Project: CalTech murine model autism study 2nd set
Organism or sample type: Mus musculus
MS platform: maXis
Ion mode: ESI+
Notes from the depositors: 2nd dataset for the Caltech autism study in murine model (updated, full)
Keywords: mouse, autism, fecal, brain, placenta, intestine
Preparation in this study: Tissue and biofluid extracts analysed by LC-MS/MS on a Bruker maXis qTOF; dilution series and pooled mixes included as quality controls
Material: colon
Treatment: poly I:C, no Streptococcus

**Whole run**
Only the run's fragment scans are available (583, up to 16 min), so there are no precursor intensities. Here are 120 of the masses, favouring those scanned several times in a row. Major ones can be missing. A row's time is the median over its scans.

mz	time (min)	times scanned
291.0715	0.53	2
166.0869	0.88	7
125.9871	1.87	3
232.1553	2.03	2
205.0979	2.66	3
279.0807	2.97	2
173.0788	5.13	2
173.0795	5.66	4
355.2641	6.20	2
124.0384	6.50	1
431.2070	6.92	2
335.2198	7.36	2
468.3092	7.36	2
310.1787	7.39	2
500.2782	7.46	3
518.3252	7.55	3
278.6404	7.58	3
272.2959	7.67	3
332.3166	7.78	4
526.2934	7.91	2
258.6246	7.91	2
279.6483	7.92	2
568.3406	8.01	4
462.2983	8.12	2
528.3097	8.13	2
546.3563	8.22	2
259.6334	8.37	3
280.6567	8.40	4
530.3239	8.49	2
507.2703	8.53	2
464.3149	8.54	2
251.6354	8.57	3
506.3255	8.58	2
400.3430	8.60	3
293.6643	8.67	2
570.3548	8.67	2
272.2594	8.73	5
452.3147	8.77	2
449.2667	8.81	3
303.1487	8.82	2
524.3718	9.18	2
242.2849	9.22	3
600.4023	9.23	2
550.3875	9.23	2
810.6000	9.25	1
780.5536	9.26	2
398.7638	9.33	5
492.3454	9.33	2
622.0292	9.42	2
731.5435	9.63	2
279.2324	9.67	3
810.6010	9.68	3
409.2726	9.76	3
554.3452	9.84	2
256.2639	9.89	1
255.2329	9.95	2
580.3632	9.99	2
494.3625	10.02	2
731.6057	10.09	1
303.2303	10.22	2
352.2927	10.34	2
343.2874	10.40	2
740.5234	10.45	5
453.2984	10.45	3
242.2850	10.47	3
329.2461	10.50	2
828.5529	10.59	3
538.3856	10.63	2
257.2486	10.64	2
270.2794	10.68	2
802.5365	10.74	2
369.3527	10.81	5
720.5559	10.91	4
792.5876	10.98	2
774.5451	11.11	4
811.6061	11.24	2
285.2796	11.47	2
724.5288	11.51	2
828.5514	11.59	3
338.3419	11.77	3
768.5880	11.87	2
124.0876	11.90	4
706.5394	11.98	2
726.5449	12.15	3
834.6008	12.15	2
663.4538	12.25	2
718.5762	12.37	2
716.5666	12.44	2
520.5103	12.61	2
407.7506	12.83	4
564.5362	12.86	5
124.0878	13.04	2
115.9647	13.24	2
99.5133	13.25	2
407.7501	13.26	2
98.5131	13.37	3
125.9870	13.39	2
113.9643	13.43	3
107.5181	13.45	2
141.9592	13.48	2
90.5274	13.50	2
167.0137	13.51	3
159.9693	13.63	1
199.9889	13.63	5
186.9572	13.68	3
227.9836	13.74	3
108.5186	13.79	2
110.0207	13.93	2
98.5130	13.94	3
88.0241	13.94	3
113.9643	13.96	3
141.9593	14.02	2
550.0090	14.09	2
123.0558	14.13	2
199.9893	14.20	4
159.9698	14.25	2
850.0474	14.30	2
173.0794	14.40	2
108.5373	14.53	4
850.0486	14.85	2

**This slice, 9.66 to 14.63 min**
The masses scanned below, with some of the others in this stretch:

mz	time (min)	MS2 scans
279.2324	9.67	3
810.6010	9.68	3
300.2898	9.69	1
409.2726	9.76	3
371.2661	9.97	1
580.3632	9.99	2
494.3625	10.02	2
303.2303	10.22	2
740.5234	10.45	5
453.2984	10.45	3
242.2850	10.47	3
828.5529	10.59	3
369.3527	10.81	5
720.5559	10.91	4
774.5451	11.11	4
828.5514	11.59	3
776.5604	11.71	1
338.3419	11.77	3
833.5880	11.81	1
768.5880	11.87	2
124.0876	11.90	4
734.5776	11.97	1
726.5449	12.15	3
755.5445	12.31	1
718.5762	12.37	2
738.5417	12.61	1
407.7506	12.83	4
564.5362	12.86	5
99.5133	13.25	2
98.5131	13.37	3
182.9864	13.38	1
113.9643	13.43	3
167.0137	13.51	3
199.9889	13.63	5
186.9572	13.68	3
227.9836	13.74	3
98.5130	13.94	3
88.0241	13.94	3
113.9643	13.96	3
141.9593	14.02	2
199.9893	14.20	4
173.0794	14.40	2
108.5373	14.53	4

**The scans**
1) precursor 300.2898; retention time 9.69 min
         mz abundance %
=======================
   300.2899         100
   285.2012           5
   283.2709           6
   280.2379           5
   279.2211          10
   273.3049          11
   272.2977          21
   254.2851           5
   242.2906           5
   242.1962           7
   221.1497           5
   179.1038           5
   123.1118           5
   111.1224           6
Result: Ion formula probably C18H38NO2+.

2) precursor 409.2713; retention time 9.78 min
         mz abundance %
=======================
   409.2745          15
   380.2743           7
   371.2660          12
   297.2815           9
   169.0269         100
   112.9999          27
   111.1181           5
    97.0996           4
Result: Ranked ion formulas (unconfirmed): C20H42O6P+ 0.32.

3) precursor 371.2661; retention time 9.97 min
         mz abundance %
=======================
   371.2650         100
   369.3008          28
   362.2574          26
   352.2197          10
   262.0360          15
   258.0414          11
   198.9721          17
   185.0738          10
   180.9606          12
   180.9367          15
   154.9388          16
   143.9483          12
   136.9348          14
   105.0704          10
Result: Not annotated.

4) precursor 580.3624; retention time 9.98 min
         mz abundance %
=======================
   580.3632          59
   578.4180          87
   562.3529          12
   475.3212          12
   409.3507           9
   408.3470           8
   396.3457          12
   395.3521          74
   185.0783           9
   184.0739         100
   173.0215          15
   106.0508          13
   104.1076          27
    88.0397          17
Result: Probably LPS 22:1, C28H54NO9P, as [M+H]+.
Annotated peaks:
  88.0397: C3H6NO2+
  104.1076: C5H14NO+
  106.0508: C3H8NO3+
  173.0215: C3H10O6P+
  184.0739: C5H15NO4P+
  395.3521: C25H47O3+ (loss of C3H8NO6P)
  408.3470: C25H46NO3+ (loss of C3H9O6P)
  475.3212: C25H48O6P+ (loss of C3H7NO3)
  562.3529: C28H53NO8P+ (loss of H2O)
  580.3632: C28H55NO9P+ precursor

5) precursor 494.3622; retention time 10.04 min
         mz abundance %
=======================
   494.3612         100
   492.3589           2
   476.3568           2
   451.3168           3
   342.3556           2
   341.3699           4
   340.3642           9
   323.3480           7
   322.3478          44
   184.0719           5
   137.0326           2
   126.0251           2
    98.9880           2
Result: Probably LPE O-20:1, C25H52NO6P, as [M+H]+. This scan alone may not settle the call.
Annotated peaks:
  322.3478: C22H44N+ (loss of C3H9O6P)

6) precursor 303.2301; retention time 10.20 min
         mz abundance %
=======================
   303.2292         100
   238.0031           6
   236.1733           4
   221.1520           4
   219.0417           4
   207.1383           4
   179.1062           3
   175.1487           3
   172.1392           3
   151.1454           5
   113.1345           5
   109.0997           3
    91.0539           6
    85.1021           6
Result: The ion is C18H32NaO2+. Another ion of the same compound would help confirm this.

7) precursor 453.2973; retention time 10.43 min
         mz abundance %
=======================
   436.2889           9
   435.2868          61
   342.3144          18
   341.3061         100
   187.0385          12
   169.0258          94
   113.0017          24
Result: [M+H]+ of C22H45O7P; a weak lead is CCCCCCCCCCCCCCCCCC(=O)OCC(O)COP(=O)(O)OC or something close to it. Another ion of the same compound would help confirm this.
Annotated peaks:
  169.0258: C4H10O5P+
  341.3061: C21H41O3+ (loss of CH5O4P)
  435.2868: C22H44O6P+ (loss of H2O)

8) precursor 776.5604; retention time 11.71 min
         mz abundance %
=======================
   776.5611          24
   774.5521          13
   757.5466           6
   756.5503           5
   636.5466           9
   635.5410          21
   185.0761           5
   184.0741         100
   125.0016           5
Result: Ion formula probably C45H79NO7P+.
Annotated peaks:
  184.0741: C5H15NO4P+
  635.5410: C43H71O3+ (loss of C2H8NO4P)
  776.5611: C45H79NO7P+ precursor

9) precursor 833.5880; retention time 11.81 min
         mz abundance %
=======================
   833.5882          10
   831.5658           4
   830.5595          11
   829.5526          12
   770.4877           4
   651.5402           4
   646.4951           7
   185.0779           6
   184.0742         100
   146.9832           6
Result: Ion formula probably C46H84NNaO8P+. Likely class: Glycerophospholipids. The selected precursor is its M+1 isotope peak.

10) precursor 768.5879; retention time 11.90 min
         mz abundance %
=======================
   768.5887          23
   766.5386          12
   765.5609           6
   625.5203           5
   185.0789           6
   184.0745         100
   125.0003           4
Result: Probably PC O-36:4, C44H82NO7P, as [M+H]+.
Annotated peaks:
  125.0003: C2H6O4P+
  184.0745: C5H15NO4P+
  768.5887: C44H83NO7P+ precursor

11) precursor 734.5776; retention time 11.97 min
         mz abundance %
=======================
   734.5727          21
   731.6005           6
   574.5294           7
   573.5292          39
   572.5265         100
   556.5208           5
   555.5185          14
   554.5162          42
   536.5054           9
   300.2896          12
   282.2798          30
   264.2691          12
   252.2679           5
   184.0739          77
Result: Mass differences fit C6H10O5 to 572.5265, C6H12O6 to 554.5162.

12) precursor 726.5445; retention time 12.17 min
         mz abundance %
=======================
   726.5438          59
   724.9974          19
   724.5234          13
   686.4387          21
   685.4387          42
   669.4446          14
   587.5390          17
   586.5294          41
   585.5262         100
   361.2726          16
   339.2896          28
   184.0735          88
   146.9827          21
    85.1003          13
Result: Ion formula probably C41H77NO7P+. This scan alone may not settle the call.
Annotated peaks:
  184.0735: C5H15NO4P+
  339.2896: C21H39O3+
  585.5262: C39H69O3+ (loss of C2H8NO4P)
  587.5390: C39H71O3+ (loss of C2H6NO4P)
  726.5438: C41H77NO7P+ precursor

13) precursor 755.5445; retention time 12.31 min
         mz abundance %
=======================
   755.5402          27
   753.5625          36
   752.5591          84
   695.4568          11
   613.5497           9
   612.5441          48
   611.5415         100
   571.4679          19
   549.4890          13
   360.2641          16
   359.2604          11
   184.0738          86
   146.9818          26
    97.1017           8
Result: No annotation.

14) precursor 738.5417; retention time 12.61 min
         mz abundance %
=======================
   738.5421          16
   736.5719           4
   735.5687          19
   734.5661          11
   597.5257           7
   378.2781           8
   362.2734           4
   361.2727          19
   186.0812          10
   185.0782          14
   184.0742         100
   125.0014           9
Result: Ion formula probably C42H77NO7P+. Likely class: Glycerophospholipids.
Annotated peaks:
  184.0742: C5H15NO4P+
  378.2781: C19H41NO4P+
  597.5257: C40H69O3+ (loss of C2H8NO4P)
  738.5421: C42H77NO7P+ precursor

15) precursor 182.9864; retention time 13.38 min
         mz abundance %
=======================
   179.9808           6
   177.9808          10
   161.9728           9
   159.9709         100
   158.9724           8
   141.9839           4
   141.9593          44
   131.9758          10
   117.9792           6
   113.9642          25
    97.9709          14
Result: Likely inorganic or metal-containing ion.

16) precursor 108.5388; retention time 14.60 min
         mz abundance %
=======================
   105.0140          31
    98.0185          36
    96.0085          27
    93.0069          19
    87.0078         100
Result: Not annotated.

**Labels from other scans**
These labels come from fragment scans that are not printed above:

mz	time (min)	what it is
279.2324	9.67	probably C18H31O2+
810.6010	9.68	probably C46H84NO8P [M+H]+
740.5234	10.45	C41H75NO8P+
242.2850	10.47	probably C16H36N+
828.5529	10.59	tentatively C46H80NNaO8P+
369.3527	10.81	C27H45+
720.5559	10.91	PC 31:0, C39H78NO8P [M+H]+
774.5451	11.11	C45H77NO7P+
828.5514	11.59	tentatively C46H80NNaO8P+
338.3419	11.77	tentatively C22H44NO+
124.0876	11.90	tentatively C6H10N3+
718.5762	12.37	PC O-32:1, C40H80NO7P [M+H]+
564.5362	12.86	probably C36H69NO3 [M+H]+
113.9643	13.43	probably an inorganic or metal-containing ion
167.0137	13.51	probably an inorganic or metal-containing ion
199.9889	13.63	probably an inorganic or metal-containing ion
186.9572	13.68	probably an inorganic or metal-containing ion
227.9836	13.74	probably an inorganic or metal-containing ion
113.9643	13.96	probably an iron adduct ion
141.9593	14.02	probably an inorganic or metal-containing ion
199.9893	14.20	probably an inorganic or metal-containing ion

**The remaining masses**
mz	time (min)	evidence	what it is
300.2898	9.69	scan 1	tentatively C18H38NO2+
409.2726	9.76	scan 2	unlabelled
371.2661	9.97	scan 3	unlabelled
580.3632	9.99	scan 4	likely LPS 22:1, C28H54NO9P [M+H]+
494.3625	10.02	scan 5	likely LPE O-20:1, C25H52NO6P [M+H]+
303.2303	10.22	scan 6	probably C18H32NaO2+
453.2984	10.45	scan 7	tentatively CCCCCCCCCCCCCCCCCC(=O)OCC(O)COP(=O)(O)OC or an isomer, C22H45O7P [M+H]+
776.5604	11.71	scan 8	tentatively C45H79NO7P+
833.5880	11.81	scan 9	perhaps an isotope peak of C46H84NNaO8P+
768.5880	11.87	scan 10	likely PC O-36:4, C44H82NO7P [M+H]+
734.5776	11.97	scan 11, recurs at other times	unlabelled (perhaps background, or a peak's tail)
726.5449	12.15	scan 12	tentatively C41H77NO7P+
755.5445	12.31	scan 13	unlabelled
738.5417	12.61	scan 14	tentatively C42H77NO7P+
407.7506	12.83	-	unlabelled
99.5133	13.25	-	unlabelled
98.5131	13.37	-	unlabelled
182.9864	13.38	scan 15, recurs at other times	probably an inorganic or metal-containing ion (perhaps background, or a peak's tail)
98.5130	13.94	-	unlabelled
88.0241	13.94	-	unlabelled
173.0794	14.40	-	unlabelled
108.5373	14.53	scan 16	unlabelled